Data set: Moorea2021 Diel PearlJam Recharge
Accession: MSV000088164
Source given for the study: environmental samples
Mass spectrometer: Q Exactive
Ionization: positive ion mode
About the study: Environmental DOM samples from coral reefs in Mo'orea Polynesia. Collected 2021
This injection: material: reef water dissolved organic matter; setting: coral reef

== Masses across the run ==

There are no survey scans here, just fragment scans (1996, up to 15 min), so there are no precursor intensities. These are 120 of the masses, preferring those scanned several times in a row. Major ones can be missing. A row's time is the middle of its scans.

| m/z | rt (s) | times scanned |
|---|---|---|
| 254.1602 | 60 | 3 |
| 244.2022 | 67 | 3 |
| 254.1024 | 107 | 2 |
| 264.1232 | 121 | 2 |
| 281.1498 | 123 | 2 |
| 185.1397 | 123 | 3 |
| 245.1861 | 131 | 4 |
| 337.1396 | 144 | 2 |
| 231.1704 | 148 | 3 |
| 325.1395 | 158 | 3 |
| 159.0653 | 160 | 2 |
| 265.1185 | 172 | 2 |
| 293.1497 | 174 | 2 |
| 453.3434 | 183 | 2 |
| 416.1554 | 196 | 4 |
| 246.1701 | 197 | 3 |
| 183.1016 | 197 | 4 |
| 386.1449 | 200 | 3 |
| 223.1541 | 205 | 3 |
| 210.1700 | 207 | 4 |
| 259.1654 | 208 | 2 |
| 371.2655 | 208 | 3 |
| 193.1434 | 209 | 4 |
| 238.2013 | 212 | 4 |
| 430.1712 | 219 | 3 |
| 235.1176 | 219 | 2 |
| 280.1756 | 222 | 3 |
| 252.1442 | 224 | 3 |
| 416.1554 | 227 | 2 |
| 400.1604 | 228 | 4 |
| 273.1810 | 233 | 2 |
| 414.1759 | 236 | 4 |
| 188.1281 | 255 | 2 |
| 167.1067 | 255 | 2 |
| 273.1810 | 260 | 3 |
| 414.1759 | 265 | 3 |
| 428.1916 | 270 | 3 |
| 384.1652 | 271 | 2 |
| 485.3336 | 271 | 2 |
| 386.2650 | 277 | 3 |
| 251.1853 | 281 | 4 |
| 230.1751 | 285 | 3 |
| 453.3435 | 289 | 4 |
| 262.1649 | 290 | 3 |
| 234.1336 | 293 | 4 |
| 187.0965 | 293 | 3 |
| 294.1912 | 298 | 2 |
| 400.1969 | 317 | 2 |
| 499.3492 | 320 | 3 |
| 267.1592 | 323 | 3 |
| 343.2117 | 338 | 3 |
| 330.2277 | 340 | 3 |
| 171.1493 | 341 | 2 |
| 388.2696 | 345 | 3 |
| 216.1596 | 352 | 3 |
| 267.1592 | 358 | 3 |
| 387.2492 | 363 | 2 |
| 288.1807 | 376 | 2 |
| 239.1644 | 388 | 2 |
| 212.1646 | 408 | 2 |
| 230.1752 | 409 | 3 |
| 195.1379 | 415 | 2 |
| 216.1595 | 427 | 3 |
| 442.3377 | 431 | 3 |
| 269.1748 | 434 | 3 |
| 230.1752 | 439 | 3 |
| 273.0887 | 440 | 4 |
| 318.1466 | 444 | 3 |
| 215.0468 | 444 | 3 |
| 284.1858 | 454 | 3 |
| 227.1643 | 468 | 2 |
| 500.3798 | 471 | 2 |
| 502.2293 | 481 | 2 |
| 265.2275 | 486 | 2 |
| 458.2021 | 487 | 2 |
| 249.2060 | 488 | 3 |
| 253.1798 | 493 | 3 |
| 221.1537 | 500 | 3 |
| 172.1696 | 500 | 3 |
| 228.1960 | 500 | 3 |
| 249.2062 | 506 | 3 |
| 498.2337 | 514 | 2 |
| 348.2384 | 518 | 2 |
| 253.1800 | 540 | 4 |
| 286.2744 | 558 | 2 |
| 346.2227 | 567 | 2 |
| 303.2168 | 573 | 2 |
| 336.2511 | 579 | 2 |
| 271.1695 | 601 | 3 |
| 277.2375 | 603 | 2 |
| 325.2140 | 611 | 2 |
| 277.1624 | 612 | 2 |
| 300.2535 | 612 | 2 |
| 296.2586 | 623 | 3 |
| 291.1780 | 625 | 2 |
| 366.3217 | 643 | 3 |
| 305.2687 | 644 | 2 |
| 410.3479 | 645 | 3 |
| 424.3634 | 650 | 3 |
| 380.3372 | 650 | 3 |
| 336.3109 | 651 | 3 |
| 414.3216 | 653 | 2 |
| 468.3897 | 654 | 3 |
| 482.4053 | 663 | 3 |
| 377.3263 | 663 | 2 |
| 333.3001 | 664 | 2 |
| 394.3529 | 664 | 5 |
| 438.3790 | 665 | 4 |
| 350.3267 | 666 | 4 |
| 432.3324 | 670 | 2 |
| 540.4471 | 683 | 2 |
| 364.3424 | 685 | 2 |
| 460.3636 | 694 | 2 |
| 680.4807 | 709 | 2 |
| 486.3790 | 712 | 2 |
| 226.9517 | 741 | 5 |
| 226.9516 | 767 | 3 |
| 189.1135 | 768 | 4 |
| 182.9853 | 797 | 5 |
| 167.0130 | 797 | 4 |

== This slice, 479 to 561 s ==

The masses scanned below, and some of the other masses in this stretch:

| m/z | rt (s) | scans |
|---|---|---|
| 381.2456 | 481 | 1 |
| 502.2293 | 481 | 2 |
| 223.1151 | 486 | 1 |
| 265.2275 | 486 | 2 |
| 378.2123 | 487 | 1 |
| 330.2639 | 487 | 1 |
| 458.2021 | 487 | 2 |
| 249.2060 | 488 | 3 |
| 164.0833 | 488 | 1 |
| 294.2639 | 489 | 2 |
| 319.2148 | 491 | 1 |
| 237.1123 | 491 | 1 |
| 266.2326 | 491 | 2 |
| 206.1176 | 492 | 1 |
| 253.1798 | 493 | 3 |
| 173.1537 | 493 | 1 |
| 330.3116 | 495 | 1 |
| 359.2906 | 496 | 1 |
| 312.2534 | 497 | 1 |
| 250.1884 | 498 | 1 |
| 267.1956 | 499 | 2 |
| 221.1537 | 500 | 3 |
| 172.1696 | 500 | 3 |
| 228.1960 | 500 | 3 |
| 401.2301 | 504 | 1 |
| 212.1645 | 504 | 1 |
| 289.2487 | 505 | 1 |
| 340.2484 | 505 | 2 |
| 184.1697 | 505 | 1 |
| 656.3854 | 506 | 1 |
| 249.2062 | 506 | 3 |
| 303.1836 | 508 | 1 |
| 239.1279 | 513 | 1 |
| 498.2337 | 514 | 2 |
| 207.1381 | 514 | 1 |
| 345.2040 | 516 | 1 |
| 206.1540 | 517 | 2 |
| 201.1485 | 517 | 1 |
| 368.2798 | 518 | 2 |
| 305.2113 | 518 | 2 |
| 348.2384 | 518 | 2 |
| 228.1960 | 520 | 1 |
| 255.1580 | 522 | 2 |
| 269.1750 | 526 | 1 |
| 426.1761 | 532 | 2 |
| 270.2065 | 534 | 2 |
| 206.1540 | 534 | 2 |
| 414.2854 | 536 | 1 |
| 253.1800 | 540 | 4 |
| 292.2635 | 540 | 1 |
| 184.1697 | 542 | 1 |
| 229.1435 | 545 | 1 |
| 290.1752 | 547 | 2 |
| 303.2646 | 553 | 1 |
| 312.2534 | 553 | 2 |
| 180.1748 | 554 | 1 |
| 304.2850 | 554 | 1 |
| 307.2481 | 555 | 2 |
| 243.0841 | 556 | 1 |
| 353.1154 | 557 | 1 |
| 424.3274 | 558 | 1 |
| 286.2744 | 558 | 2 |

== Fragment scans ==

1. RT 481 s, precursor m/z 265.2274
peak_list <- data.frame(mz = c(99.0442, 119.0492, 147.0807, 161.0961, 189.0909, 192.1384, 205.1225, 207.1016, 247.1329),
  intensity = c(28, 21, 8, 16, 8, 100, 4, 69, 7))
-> Best ion formula, uncertain: C16H29N2O+. This spectrum alone may not be enough to confirm it.
Peak assignments: 119.0492 C8H7O+ | 192.1384 C12H18NO+ (loss of C4H11N)

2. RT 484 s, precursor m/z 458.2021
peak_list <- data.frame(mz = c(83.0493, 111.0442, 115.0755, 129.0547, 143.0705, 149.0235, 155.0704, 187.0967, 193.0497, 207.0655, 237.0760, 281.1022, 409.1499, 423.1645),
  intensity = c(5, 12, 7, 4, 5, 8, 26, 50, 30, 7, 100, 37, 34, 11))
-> Ion C21H32NO10+, likely [M+NH4]+ of C21H28O10; structure open.
Peak assignments: 83.0493 C5H7O+ | 111.0442 C6H7O2+ | 115.0755 C6H11O2+ | 129.0547 C6H9O3+ | 143.0705 C7H11O3+ | 149.0235 C8H5O3+ | 155.0704 C8H11O3+ | 187.0967 C9H15O4+ | 193.0497 C10H9O4+ | 207.0655 C11H11O4+ | 237.0760 C12H13O5+ | 281.1022 C14H17O6+ | 409.1499 C20H25O9+ | 423.1645 C21H27O9+ (loss of H2O + NH3)

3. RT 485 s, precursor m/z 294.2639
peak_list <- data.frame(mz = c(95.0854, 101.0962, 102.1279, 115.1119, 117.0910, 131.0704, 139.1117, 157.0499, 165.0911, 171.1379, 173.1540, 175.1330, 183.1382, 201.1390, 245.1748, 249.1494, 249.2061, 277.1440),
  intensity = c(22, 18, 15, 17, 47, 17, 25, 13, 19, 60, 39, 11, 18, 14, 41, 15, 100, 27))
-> Ion C15H36NO4+, likely [M+NH4]+ of C15H32O4; structure open. A better scan would help confirm this.
Peak assignments: 95.0854 C7H11+ | 101.0962 C6H13O+ | 115.1119 C7H15O+ | 117.0910 C6H13O2+ | 131.0704 C6H11O3+ | 139.1117 C9H15O+ | 249.2061 C13H29O4+ (loss of C2H7N)
Structure candidates for C15H32O4 [M+NH4]+, most likely first: 1-[2-[2-(2-ethoxypropoxy)propoxy]propoxy]butane, CCCCOCC(C)OCC(C)OCC(C)OCC (6%) | CCCCOCCCOCCCOCCCOCC (in silico) (5%) | not listed (89%)

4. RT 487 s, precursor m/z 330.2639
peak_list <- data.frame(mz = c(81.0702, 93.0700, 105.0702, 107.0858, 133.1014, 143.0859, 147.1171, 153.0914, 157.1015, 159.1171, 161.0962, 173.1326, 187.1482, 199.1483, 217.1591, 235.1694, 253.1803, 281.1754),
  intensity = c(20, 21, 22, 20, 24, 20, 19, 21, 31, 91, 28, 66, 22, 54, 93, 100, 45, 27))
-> Ion C18H36NO4+, likely [M+NH4]+ of C18H32O4; structure open.
Peak assignments: 81.0702 C6H9+ | 93.0700 C7H9+ | 105.0702 C8H9+ | 107.0858 C8H11+ | 133.1014 C10H13+ | 143.0859 C11H11+ | 147.1171 C11H15+ | 153.0914 C9H13O2+ | 157.1015 C12H13+ | 159.1171 C12H15+ | 161.0962 C11H13O+ | 173.1326 C13H17+ | 199.1483 C15H19+ | 217.1591 C15H21O+ | 235.1694 C15H23O2+ | 253.1803 C15H25O3+

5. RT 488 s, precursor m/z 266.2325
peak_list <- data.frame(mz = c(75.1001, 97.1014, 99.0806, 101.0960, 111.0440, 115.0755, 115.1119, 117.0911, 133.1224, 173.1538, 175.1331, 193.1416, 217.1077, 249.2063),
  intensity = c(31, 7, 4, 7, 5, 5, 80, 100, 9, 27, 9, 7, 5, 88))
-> [M+NH4]+ of C13H28O4; a weak lead is Tri(propylene glycol) butyl ether, CCCCOCC(C)OCC(C)OCC(C)O or something close to it. Class: Organooxygen compounds.
Peak assignments: 97.1014 C7H13+ | 99.0806 C6H11O+ | 101.0960 C6H13O+ | 115.0755 C6H11O2+ | 115.1119 C7H15O+ | 117.0911 C6H13O2+ | 133.1224 C7H17O2+ | 173.1538 C10H21O2+ | 249.2063 C13H29O4+ (loss of NH3)

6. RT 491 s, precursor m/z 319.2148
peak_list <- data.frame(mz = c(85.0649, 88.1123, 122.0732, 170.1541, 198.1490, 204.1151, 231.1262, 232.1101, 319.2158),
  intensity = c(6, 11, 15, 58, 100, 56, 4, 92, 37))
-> Fragments with one fitting formula: 170.1541 C10H20NO+, 88.1123 C5H14N+, 85.0649 C5H9O+. Ranked ion formulas (unconfirmed): C16H32ClN2O2+ 0.10. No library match.

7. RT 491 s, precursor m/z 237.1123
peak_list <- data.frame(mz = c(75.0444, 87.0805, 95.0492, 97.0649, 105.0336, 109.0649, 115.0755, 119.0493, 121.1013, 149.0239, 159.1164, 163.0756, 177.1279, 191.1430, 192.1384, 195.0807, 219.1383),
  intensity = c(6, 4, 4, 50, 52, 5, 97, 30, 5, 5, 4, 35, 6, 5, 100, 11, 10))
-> Ion C13H17O4+, likely [M+H]+ of C13H16O4; structure open. Class: Benzene and substituted derivatives.
Peak assignments: 75.0444 C3H7O2+ | 87.0805 C5H11O+ | 95.0492 C6H7O+ | 97.0649 C6H9O+ | 105.0336 C7H5O+ | 109.0649 C7H9O+ | 115.0755 C6H11O2+ | 119.0493 C8H7O+ | 121.1013 C9H13+ | 149.0239 C8H5O3+ (loss of C5H12O) | 159.1164 C12H15+ (loss of CH2O4) | 163.0756 C10H11O2+ (loss of C3H6O2)

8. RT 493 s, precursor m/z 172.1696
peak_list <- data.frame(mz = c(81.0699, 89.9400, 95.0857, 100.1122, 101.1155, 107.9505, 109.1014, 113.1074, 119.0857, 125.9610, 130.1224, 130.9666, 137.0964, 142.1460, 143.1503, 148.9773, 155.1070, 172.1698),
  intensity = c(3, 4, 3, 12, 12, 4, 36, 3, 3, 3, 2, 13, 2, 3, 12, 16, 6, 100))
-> Ion C10H22NO+, likely [M+H]+ of C10H21NO; structure open.

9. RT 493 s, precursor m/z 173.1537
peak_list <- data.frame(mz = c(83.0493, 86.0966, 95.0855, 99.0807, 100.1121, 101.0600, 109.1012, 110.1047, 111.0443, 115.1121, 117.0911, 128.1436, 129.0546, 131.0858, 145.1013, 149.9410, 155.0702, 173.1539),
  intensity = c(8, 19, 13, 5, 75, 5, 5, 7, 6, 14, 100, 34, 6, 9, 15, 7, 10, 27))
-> Mass differences fit C4H8 to 117.0911. Fragments with one fitting formula: 128.1436 C8H18N+, 117.0911 C6H13O2+, 115.1121 C7H15O+, 101.0600 C5H9O2+, 100.1121 C6H14N+, 99.0807 C6H11O+. Formula: undetermined. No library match.

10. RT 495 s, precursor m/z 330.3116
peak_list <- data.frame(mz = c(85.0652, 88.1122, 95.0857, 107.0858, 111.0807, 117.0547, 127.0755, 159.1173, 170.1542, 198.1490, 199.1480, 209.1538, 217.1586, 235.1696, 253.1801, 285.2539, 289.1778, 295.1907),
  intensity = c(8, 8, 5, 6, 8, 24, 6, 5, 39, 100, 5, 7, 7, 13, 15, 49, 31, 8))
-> Mass differences fit C2H7N to 285.2539. Fragments with one fitting formula: 170.1542 C10H20NO+, 127.0755 C7H11O2+, 117.0547 C5H9O3+, 111.0807 C7H11O+, 107.0858 C8H11+, 95.0857 C7H11+, 88.1122 C5H14N+, 85.0652 C5H9O+. Formula: undetermined. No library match.

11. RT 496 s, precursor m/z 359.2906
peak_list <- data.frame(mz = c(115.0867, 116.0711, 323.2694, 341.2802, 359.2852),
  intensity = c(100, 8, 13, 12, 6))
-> [M+H]+ of C19H38N2O4; probably 3-hydroxytetradecanoyl ornithine, CCCCCCCCCCCC(O)CC(=O)NC(CCCN)C(=O)O or a near isomer. Class: Carboxylic acids and derivatives.
Peak assignments: 115.0867 C5H11N2O+ | 116.0711 C5H10NO2+ | 323.2694 C19H35N2O2+ (loss of 2 H2O) | 341.2802 C19H37N2O3+ (loss of H2O)

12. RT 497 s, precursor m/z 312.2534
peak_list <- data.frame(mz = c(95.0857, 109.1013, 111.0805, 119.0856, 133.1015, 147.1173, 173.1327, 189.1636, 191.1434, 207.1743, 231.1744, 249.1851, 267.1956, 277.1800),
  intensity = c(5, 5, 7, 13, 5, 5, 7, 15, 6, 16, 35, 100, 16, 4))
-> Ion C18H34NO3+, likely [M+NH4]+ of C18H30O3; structure open.
Peak assignments: 95.0857 C7H11+ | 109.1013 C8H13+ | 111.0805 C7H11O+ | 119.0856 C9H11+ | 133.1015 C10H13+ | 147.1173 C11H15+ | 207.1743 C14H23O+ | 231.1744 C16H23O+ | 249.1851 C16H25O2+ | 267.1956 C16H27O3+ (loss of C2H7N)

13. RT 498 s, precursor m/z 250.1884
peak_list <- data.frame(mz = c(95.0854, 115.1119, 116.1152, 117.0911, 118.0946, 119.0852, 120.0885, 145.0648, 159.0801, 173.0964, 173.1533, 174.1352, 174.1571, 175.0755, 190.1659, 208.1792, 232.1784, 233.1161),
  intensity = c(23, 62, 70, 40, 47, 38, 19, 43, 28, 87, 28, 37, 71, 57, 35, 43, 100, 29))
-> Mass differences fit H2O to 232.1784. Fragments with one fitting formula: 174.1352 C6H16N5O+, 115.1119 C7H15O+, 95.0854 C7H11+. Formula: undetermined. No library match.

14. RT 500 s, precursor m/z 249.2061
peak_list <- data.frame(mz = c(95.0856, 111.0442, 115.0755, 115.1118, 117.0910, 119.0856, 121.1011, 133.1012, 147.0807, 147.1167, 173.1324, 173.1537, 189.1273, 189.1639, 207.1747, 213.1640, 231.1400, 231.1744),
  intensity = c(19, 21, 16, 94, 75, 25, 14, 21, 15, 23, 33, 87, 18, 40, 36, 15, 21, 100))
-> Ion C13H29O4+, likely [M+H]+ of C13H28O4; structure open. Class: Organooxygen compounds.
Peak assignments: 95.0856 C7H11+ | 115.0755 C6H11O2+ | 115.1118 C7H15O+ | 117.0910 C6H13O2+ | 119.0856 C9H11+ | 121.1011 C9H13+ | 133.1012 C10H13+ | 147.1167 C11H15+ | 173.1537 C10H21O2+ (loss of C3H8O2)

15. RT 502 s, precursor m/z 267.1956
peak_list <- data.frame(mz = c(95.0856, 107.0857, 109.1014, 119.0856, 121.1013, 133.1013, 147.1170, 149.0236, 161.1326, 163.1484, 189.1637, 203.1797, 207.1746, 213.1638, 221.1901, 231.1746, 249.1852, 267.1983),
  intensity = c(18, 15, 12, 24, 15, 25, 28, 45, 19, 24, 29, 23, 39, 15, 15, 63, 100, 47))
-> Ion C16H27O3+, likely [M+H]+ of C16H26O3; structure open.
Peak assignments: 95.0856 C7H11+ | 107.0857 C8H11+ | 109.1014 C8H13+ | 119.0856 C9H11+ | 121.1013 C9H13+ | 133.1013 C10H13+ | 147.1170 C11H15+ | 161.1326 C12H17+ | 163.1484 C12H19+ | 189.1637 C14H21+ (loss of C2H6O3) | 203.1797 C15H23+ (loss of CH2O2 + H2O) | 207.1746 C14H23O+ (loss of C2H4O2) | 213.1638 C16H21+ (loss of 3 H2O) | 221.1901 C15H25O+ (loss of CH2O2) | 231.1746 C16H23O+ (loss of 2 H2O) | 249.1852 C16H25O2+ (loss of H2O) | 267.1983 C16H27O3+ (precursor)

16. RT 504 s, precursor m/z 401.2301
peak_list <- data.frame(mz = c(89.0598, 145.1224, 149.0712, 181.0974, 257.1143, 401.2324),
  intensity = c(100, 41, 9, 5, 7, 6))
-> Ion C19H38KO6+, likely [M+K]+ of C19H38O6; structure open. This ion alone may not settle the call.
Peak assignments: 89.0598 C4H9O2+ | 145.1224 C8H17O2+ | 257.1143 C11H22KO4+ | 401.2324 C19H38KO6+ (precursor)

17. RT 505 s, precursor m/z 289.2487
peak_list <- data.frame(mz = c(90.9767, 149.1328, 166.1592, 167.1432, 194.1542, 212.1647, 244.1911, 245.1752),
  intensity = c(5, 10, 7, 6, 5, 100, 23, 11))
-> Best ion formula, uncertain: C15H33N2O3+.
Peak assignments: 149.1328 C11H17+ | 194.1542 C12H20NO+ | 212.1647 C12H22NO2+ | 244.1911 C13H26NO3+ (loss of C2H7N)

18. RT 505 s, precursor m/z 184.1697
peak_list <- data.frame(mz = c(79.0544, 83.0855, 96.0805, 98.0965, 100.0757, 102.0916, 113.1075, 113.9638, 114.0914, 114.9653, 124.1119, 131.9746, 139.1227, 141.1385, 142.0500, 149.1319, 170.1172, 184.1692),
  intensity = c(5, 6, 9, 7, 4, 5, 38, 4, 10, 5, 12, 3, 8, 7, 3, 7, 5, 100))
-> Best ion formula, uncertain: C11H22NO+.

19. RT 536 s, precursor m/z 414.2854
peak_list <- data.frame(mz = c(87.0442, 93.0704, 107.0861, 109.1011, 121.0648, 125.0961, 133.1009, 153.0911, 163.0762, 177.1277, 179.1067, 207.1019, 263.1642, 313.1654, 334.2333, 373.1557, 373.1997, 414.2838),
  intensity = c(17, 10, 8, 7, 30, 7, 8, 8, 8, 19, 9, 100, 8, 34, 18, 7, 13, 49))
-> Ion C22H40NO6+, likely [M+NH4]+ of C22H36O6; structure open.
Peak assignments: 87.0442 C4H7O2+ | 93.0704 C7H9+ | 107.0861 C8H11+ | 109.1011 C8H13+ | 121.0648 C8H9O+ | 125.0961 C8H13O+ | 133.1009 C10H13+ | 153.0911 C9H13O2+ | 163.0762 C10H11O2+ | 177.1277 C12H17O+ | 179.1067 C11H15O2+ | 207.1019 C12H15O3+ | 313.1654 C16H25O6+ | 414.2838 C22H40NO6+ (precursor)
Structure candidates for C22H36O6 [M+NH4]+, most likely first: CCOCCOCCOCCOC(=O)CCc1cc(C)c(O)c(C(C)(C)C)c1 (in silico) (19%) | not listed (81%)

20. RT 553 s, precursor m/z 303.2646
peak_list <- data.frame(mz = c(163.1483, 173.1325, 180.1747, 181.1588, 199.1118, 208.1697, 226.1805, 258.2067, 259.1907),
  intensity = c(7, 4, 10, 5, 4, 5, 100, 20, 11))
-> Best ion formula, uncertain: C16H35N2O3+.
Peak assignments: 163.1483 C12H19+ | 208.1697 C13H22NO+ | 226.1805 C13H24NO2+ | 258.2067 C14H28NO3+ (loss of C2H7N)

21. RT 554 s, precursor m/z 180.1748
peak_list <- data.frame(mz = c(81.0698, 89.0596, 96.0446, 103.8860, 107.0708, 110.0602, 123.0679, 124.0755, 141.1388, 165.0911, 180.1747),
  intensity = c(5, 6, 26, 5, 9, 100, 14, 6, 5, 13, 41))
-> Ion formula C12H22N+; adduct and structure open. A better scan would help confirm this.

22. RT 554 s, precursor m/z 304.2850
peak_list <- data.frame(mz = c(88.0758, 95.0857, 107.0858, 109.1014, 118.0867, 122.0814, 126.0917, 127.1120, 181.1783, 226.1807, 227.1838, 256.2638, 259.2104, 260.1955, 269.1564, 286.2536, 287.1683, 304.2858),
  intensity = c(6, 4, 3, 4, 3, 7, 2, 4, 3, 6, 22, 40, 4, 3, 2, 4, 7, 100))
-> [M+H]+ of C17H37NO3; a weak lead is N,N-bis(2-hydroxyethyl)tridecan-1-amine oxide, CCCCCCCCCCCCC[N+]([O-])(CCO)CCO or something close to it. Class: Organonitrogen compounds. A better scan would help confirm this.
Peak assignments: 88.0758 C4H10NO+ | 95.0857 C7H11+ | 107.0858 C8H11+ | 109.1014 C8H13+ | 118.0867 C5H12NO2+ | 122.0814 C4H12NO3+ | 126.0917 C7H12NO+ | 127.1120 C8H15O+ | 256.2638 C16H34NO+ (loss of CH4O2) | 304.2858 C17H38NO3+ (precursor)

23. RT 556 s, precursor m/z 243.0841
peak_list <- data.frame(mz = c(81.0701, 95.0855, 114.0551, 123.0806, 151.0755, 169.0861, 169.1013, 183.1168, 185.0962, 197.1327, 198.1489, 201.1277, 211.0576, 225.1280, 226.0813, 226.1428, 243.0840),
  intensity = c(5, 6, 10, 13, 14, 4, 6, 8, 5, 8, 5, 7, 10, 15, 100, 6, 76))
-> Ion C15H15OS+, likely [M+H]+ of C15H14OS; structure open.
Peak assignments: 81.0701 C6H9+ | 95.0855 C7H11+ | 123.0806 C8H11O+ | 169.1013 C13H13+ (loss of C2H2OS) | 183.1168 C14H15+ (loss of COS) | 185.0962 C13H13O+ (loss of C2H2S) | 211.0576 C14H11S+ (loss of CH4O) | 226.0813 C15H14S+• | 243.0840 C15H15OS+ (precursor)
Structure candidates for C15H14OS [M+H]+, most likely first: 9,9-dimethylthioxanthene 10-oxide, CC1(C)c2ccccc2S(=O)c2ccccc21 (10%) | 2,7-dimethyl-9H-thioxanthene 10-oxide, Cc1ccc2c(c1)Cc1cc(C)ccc1S2=O (7%) | 2-ethyl-8-methyldibenzothiophene 5-oxide, CCc1ccc2c(c1)-c1cc(C)ccc1S2=O (4%) | 1,2-dimethyl-9H-thioxanthene 10-oxide, Cc1ccc2c(c1C)Cc1ccccc1S2=O (4%) | not listed (75%)

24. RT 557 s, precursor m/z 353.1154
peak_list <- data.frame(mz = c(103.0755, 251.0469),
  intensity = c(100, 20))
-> Ion C17H22O6P+, likely [M+H]+ of C17H21O6P; structure open. Class: Organic phosphoric acids and derivatives.
Peak assignments: 103.0755 C5H11O2+ | 251.0469 C12H12O4P+
Structure candidates for C17H21O6P [M+H]+, most likely first: COCCOCCOP(=O)(Oc1ccccc1)Oc1ccccc1 (in silico) (18%) | not listed (82%)

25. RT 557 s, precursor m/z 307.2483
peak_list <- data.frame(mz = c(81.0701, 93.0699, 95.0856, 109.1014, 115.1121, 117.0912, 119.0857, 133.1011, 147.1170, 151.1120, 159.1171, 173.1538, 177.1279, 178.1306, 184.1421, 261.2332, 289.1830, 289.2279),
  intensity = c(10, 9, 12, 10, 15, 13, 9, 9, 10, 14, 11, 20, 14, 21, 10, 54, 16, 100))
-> Best ion formula, uncertain: C16H35O5+. A better scan would help confirm this.

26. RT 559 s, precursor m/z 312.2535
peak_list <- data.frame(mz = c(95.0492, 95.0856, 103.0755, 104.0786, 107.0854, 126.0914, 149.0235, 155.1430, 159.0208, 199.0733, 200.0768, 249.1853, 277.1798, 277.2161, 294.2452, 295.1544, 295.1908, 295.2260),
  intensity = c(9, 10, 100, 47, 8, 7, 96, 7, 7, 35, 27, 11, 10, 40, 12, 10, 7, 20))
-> Ion formula C18H34NO3+; adduct and structure open.

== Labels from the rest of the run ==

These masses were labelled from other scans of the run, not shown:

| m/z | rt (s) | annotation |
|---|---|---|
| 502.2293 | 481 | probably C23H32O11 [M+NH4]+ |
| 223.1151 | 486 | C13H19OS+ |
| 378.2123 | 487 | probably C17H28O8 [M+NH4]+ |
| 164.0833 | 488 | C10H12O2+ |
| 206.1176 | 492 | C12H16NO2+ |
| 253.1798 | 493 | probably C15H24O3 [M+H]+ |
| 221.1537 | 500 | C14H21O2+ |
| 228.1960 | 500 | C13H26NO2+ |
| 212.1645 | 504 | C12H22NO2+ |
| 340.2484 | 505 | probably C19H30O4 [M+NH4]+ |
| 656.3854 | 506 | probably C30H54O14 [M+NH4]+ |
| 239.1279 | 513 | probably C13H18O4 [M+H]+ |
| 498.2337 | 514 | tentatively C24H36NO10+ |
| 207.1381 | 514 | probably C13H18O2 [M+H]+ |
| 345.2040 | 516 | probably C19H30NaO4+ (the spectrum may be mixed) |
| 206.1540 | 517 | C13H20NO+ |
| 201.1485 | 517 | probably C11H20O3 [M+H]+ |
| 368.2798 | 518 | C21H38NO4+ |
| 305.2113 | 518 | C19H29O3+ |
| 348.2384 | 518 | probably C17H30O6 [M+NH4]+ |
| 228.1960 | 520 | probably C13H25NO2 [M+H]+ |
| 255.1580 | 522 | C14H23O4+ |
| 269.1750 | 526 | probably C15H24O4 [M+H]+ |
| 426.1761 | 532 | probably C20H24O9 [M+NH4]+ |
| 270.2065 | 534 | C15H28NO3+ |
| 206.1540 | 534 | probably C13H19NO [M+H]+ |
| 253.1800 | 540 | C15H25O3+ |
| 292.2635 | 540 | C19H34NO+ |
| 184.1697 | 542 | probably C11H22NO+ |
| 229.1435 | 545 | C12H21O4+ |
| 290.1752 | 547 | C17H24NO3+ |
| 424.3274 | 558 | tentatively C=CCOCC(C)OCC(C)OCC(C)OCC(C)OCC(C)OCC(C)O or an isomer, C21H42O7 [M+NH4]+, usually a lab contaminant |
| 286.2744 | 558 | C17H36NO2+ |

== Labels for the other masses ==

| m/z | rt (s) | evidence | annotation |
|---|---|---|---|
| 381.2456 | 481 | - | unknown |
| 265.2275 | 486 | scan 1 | tentatively C16H29N2O+ |
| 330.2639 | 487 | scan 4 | probably C18H32O4 [M+NH4]+ |
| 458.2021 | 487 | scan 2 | probably C21H28O10 [M+NH4]+ |
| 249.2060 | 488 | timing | probably [M+H]+ of the molecule that gives 266.2326 (tentatively Tri(propylene glycol) butyl ether or an isomer), usually a lab contaminant |
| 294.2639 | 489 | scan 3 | probably C15H32O4 [M+NH4]+ |
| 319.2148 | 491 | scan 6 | unknown |
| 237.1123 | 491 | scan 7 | probably C13H16O4 [M+H]+ |
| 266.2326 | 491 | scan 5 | tentatively Tri(propylene glycol) butyl ether or an isomer, C13H28O4 [M+NH4]+, usually a lab contaminant |
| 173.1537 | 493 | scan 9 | unknown |
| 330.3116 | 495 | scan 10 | unknown |
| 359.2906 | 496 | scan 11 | likely 3-hydroxytetradecanoyl ornithine or an isomer, C19H38N2O4 [M+H]+ |
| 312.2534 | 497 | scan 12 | probably C18H30O3 [M+NH4]+ |
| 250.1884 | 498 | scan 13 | unknown |
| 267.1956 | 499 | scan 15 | probably C16H26O3 [M+H]+ |
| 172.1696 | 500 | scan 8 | probably C10H21NO [M+H]+ |
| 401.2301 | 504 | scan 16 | probably C19H38O6 [M+K]+ |
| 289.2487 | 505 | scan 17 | tentatively C15H33N2O3+ |
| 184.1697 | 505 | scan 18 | tentatively C11H22NO+ |
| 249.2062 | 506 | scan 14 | probably C13H28O4 [M+H]+ |
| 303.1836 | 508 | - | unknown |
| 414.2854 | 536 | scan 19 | probably C22H36O6 [M+NH4]+ |
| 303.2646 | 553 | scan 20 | tentatively C16H35N2O3+ |
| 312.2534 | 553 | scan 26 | probably C18H34NO3+ |
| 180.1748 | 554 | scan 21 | probably C12H22N+ |
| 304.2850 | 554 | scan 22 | tentatively N,N-bis(2-hydroxyethyl)tridecan-1-amine oxide or an isomer, C17H37NO3 [M+H]+, usually a lab contaminant |
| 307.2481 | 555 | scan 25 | tentatively C16H35O5+ |
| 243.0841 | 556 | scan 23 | probably C15H14OS [M+H]+ |
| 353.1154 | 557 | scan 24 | probably C17H21O6P [M+H]+ |

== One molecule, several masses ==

- At 491 s, 2 masses probably come from one molecule, tentatively Tri(propylene glycol) butyl ether or an isomer (C13H28O4), usually a lab contaminant: 266.2326 [M+NH4]+ and 249.2060 [M+H]+.